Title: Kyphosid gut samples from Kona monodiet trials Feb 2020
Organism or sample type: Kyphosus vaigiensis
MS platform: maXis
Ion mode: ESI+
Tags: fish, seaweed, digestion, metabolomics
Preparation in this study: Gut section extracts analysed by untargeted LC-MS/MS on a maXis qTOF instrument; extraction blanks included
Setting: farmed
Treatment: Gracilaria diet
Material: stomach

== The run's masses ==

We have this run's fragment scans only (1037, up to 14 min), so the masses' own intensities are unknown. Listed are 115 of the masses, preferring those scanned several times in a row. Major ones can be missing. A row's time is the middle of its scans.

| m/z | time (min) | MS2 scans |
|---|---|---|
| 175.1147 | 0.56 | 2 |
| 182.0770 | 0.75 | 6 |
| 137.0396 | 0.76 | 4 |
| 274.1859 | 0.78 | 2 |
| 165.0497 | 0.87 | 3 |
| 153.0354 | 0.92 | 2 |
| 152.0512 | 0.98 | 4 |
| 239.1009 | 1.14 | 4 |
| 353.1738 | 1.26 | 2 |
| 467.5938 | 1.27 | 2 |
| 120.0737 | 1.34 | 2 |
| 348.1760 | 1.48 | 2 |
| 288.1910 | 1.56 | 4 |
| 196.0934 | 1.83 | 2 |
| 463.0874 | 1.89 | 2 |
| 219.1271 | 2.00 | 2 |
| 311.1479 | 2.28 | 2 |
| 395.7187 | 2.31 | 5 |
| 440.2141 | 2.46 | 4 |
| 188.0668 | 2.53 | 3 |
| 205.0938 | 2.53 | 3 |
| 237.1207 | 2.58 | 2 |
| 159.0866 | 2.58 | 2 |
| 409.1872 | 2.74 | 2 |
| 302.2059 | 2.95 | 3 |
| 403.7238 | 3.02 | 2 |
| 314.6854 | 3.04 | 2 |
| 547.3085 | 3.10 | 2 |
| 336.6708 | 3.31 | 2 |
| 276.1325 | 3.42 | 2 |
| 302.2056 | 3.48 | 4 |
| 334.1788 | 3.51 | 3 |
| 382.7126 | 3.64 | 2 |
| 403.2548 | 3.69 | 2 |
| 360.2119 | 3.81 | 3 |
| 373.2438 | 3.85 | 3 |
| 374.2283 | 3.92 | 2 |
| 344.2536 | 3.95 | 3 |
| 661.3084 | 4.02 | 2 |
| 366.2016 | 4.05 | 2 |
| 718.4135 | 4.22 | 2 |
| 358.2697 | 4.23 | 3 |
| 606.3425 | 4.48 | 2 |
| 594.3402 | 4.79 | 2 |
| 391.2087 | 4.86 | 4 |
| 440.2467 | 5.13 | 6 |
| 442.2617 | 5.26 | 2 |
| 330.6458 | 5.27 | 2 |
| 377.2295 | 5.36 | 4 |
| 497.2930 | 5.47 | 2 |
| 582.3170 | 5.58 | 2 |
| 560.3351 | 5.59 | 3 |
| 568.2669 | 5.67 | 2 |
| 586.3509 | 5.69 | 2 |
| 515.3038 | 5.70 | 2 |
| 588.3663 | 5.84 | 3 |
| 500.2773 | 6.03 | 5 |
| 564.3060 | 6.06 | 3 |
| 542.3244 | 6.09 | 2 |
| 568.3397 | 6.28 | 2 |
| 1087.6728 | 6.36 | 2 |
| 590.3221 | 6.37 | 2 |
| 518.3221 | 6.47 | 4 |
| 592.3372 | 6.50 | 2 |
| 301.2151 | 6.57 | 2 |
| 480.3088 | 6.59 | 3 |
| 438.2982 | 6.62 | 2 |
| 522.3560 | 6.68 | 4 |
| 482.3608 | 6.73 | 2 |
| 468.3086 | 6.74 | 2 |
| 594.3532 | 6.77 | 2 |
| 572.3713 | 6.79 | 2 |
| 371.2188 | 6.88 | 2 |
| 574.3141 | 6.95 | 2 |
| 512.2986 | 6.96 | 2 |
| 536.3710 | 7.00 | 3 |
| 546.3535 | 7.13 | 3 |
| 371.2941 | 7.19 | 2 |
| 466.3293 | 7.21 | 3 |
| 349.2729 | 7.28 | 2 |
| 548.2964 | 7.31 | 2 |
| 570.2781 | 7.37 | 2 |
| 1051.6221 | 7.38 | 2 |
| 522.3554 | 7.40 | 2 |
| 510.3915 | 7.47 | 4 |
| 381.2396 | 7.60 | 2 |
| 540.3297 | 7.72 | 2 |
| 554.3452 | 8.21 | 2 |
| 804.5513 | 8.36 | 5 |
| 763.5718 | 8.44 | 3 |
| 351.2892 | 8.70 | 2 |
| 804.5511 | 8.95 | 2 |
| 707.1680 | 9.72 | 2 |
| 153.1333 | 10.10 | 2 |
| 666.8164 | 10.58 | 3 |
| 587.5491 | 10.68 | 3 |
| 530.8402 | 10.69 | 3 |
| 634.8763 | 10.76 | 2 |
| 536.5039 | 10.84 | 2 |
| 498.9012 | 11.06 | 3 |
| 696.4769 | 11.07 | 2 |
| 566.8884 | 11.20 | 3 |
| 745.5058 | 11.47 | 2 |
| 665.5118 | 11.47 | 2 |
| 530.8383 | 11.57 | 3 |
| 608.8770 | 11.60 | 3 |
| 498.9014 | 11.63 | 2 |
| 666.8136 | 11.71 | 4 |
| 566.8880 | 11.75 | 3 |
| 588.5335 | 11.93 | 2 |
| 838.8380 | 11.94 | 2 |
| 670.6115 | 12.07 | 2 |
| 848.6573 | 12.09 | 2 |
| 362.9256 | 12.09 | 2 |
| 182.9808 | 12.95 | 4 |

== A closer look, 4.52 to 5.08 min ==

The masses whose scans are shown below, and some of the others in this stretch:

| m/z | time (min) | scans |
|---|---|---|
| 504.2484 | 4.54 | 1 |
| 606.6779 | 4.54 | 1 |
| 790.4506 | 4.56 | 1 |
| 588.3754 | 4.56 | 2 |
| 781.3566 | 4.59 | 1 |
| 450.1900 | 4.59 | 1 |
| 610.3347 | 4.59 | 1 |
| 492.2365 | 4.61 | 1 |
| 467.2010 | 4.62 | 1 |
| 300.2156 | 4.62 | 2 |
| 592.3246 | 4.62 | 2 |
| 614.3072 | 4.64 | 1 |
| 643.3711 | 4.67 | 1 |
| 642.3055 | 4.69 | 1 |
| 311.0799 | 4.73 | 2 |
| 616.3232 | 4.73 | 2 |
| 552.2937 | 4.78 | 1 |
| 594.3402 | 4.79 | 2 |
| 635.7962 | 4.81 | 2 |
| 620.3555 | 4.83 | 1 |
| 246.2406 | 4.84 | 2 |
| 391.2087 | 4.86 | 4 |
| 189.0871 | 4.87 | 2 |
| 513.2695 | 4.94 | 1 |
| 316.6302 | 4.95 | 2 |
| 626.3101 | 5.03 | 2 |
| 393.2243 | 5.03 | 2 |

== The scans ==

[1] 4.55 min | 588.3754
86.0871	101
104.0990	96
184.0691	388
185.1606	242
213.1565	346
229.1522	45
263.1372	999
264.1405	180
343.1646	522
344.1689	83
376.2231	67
Likely formula C31H49N5O6 ([M+H]+, ion C31H50N5O6+).

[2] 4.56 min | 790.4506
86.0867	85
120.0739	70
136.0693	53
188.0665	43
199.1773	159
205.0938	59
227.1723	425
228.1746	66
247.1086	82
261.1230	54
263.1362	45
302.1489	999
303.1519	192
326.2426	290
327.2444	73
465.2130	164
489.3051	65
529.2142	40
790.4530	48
Tentatively CCC(C)C(NC(=O)C(N)CC(C)C)C(=O)NC(C(=O)NC(Cc1ccc(O)cc1)C(=O)N1CCCC1C(=O)NC(Cc1c[nH]c2ccccc12)C(=O)O)C(C)C or a related isomer (C42H59N7O8, [M+H]+). Likely class: Polypeptides.
Ranked candidates for C42H59N7O8 [M+H]+:
CCC(C)C(NC(=O)C(N)CC(C)C)C(=O)NC(C(=O)NC(Cc1ccc(O)cc1)C(=O)N1CCCC1C(=O)NC(Cc1c[nH]c2ccccc12)C(=O)O)C(C)C (0.31)
none of these (0.69)
Assigned peaks:
m/z 302.1489 C16H20N3O3+
m/z 326.2426 C17H32N3O3+
m/z 489.3051 C26H41N4O5+
m/z 790.4530 precursor

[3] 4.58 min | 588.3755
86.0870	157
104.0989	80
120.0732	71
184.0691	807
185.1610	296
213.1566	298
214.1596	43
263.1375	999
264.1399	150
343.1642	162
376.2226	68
Likely formula C31H49N5O6 ([M+H]+, ion C31H50N5O6+). Likely class: Polypeptides. This scan alone may not settle the call.
Ranked candidates for C31H49N5O6 [M+H]+:
CCC(C)C(NC(=O)C(N)C(C)C)C(=O)NC(C(=O)N1CCCC1C(=O)NC(Cc1ccccc1)C(=O)O)C(C)CC (in silico) (0.10)
none of these (0.90)
Assigned peaks:
m/z 263.1375 C14H19N2O3+
m/z 343.1642 C19H23N2O4+

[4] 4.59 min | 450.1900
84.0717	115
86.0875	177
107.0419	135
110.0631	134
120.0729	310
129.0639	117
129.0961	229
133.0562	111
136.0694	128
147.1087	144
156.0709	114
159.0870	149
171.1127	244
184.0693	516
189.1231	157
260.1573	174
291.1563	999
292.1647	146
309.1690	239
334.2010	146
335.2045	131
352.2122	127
Precursor loses H3PO4 to 352.2122, C2H8NO4P to 309.1690.

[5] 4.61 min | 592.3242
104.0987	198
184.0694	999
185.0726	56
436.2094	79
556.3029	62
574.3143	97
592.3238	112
Tentative composition C28H51NO10P+.

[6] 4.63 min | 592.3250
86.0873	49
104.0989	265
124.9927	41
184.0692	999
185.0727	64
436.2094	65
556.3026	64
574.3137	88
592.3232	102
Tentative composition C28H51NO10P+.

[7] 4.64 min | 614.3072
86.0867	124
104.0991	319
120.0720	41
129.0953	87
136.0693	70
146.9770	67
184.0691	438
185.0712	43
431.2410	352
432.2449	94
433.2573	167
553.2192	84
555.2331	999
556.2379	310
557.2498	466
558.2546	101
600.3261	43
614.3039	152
Tentative composition C28H50NNaO10P+.

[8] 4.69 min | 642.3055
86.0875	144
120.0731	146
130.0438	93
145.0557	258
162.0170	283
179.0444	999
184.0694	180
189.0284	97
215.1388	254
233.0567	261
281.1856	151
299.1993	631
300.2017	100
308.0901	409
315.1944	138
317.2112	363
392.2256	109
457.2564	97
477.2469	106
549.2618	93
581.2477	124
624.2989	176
Likely formula C30H47N3O10S ([M+H]+, ion C30H48N3O10S+). Likely class: Carboxylic acids and derivatives.
Ranked candidates for C30H47N3O10S [M+H]+:
prostaglandin J2-S-(S)-glutathione, CCCCCC(O)C=CC1C(=O)CC(SCC(NC(=O)CCC(N)C(=O)O)C(=O)NCC(=O)O)C1CC=CCCCC(=O)O (0.28)
prostaglandin A2-S-(R)-glutathione, CCCCCC(O)C=CC1C(SCC(NC(=O)CCC(N)C(=O)O)C(=O)NCC(=O)O)CC(=O)C1CC=CCCCC(=O)O (0.18)
none of these (0.54)
Assigned peaks:
m/z 179.0444 C8H7N2O3+
m/z 189.0284 C9H5N2O3+
m/z 299.1993 C20H27O2+
m/z 315.1944 C20H27O3+
m/z 392.2256 C18H34NO8+
m/z 477.2469 C26H37O8+
m/z 581.2477 C28H41N2O9S+ loss of C2H7NO

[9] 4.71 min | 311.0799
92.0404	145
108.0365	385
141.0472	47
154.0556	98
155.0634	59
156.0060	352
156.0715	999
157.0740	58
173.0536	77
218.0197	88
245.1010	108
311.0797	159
[M+H]+ of C12H14N4O4S; probably Sulfadimethoxine, COc1cc(NS(=O)(=O)c2ccc(N)cc2)nc(OC)n1 or a near isomer.
Ranked candidates for C12H14N4O4S [M+H]+:
Sulfadimethoxine, COc1cc(NS(=O)(=O)c2ccc(N)cc2)nc(OC)n1 (0.24)
Sulfadoxine, COc1ncnc(NS(=O)(=O)c2ccc(N)cc2)c1OC (0.11)
sulphamoprine, COc1cc(OC)nc(NS(=O)(=O)c2ccc(N)cc2)n1 (0.03)
none of these (0.62)
Assigned peaks:
m/z 141.0472 C6H9N2S+
m/z 155.0634 C7H11N2S+
m/z 245.1010 C12H13N4O2+ loss of H2O2S
m/z 311.0797 precursor

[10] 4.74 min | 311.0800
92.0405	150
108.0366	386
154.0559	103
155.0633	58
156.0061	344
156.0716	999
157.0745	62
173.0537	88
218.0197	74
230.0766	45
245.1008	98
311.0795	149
[M+H]+ of C12H14N4O4S; probably Sulfadimethoxine, COc1cc(NS(=O)(=O)c2ccc(N)cc2)nc(OC)n1 or a near isomer.
Ranked candidates for C12H14N4O4S [M+H]+:
Sulfadimethoxine, COc1cc(NS(=O)(=O)c2ccc(N)cc2)nc(OC)n1 (0.24)
Sulfadoxine, COc1ncnc(NS(=O)(=O)c2ccc(N)cc2)c1OC (0.11)
sulphamoprine, COc1cc(OC)nc(NS(=O)(=O)c2ccc(N)cc2)n1 (0.03)
none of these (0.62)
Assigned peaks:
m/z 154.0559 C7H10N2S+•
m/z 155.0633 C7H11N2S+
m/z 311.0795 precursor

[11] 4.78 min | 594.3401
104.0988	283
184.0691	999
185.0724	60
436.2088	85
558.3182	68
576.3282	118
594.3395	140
Tentative composition C28H53NO10P+.

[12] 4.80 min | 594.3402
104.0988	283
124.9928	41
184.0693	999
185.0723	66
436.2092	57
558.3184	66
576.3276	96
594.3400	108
Tentative composition C28H53NO10P+.

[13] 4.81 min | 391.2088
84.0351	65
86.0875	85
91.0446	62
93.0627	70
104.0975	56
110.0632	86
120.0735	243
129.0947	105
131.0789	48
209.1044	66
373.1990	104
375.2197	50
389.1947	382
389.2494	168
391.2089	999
Tentative composition C20H32NaO6+. This scan alone may not settle the call.

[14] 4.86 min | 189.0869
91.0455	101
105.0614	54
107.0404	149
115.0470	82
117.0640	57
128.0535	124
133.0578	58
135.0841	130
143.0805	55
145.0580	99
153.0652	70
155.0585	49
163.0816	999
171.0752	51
Low-mass fragments fit 171.0752 C7H11N2O3+, 143.0805 C6H11N2O2+.

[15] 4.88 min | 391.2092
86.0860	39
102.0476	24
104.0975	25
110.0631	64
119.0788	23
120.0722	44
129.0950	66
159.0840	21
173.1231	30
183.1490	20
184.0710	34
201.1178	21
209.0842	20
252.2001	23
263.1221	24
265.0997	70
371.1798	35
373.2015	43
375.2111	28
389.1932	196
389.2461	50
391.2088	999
Tentative composition C20H32NaO6+.

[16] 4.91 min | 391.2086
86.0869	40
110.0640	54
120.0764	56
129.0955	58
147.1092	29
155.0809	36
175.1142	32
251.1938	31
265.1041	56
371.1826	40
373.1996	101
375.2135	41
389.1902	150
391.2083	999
Tentative composition C20H32NaO6+. This scan alone may not settle the call.

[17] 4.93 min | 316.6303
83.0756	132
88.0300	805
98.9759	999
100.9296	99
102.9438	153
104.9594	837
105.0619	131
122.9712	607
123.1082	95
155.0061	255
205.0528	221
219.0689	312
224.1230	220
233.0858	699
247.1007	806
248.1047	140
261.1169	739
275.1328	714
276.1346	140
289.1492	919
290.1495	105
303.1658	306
Not annotated.

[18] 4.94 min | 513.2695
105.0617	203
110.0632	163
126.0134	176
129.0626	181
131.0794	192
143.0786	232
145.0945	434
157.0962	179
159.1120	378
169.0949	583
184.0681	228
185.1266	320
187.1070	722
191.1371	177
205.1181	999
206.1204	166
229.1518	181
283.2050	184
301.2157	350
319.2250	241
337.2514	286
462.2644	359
Tentative composition C26H41O10+. Another ion of the same compound would help confirm this. Some main peaks are unassigned, so the spectrum may be mixed.

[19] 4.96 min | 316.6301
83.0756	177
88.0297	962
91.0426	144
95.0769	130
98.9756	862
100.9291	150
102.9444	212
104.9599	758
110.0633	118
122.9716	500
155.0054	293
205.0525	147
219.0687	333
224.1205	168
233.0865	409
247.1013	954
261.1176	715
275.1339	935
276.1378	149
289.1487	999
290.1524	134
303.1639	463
Unassigned.

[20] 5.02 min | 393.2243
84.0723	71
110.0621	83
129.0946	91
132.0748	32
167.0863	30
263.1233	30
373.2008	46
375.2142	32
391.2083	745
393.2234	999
Tentative composition C20H34NaO6+. This scan alone may not settle the call.

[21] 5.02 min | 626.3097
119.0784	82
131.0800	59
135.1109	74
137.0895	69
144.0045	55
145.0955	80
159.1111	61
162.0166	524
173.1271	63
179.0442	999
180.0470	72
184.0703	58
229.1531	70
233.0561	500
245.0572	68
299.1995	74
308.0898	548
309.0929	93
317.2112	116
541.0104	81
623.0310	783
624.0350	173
Tentative composition C30H48N3O9S+. Likely class: Carboxylic acids and derivatives.
Assigned peaks:
m/z 131.0800 C5H11N2O2+
m/z 145.0955 C6H13N2O2+
m/z 159.1111 C7H15N2O2+
m/z 173.1271 C8H17N2O2+
m/z 179.0442 C8H7N2O3+
m/z 184.0703 C7H10N3O3+
m/z 229.1531 C11H21N2O3+
m/z 245.0572 C9H13N2O4S+
m/z 299.1995 C20H27O2+

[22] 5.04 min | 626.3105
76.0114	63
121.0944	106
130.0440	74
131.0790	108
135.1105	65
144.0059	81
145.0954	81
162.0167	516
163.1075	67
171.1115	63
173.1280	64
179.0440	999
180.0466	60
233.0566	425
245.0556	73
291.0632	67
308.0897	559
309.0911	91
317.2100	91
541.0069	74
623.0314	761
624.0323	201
Tentative composition C30H48N3O9S+. Likely class: Carboxylic acids and derivatives.
Assigned peaks:
m/z 145.0954 C6H13N2O2+
m/z 163.1075 C6H15N2O3+
m/z 171.1115 C8H15N2O2+
m/z 173.1280 C8H17N2O2+
m/z 179.0440 C8H7N2O3+
m/z 317.2100 C20H29O3+

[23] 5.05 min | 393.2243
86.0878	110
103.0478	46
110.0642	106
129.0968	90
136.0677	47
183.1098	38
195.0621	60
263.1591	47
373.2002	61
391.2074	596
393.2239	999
Tentative composition C20H34NaO6+. This scan alone may not settle the call.

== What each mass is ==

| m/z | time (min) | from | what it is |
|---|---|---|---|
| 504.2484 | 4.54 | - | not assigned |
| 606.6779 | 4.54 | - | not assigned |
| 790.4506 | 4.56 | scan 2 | tentatively CCC(C)C(NC(=O)C(N)CC(C)C)C(=O)NC(C(=O)NC(Cc1ccc(O)cc1)C(=O)N1CCCC1C(=O)NC(Cc1c[nH]c2ccccc12)C(=O)O)C(C)C or an isomer, C42H59N7O8 [M+H]+ |
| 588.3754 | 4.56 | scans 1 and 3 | probably C31H49N5O6 [M+H]+ |
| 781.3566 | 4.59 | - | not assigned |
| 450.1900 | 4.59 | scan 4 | not assigned |
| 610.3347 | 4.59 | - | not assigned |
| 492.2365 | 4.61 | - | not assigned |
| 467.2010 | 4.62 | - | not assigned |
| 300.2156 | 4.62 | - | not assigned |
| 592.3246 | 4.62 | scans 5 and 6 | tentatively C28H51NO10P+ |
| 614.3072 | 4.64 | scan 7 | tentatively C28H50NNaO10P+ |
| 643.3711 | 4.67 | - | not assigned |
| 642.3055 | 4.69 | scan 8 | probably C30H47N3O10S [M+H]+ |
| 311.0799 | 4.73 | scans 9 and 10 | likely Sulfadimethoxine or an isomer, C12H14N4O4S [M+H]+, often an added standard |
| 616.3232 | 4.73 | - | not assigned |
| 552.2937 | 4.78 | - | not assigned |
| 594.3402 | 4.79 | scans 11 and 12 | tentatively C28H53NO10P+ |
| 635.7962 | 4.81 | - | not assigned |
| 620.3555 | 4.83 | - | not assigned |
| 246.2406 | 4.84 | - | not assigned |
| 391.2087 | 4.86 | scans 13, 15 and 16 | tentatively C20H32NaO6+ |
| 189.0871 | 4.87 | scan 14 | not assigned |
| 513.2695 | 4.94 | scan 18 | tentatively C26H41O10+ (the spectrum may be mixed) |
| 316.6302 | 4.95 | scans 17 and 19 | not assigned |
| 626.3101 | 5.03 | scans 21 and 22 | tentatively C30H48N3O9S+ |
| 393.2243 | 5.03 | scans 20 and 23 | tentatively C20H34NaO6+ |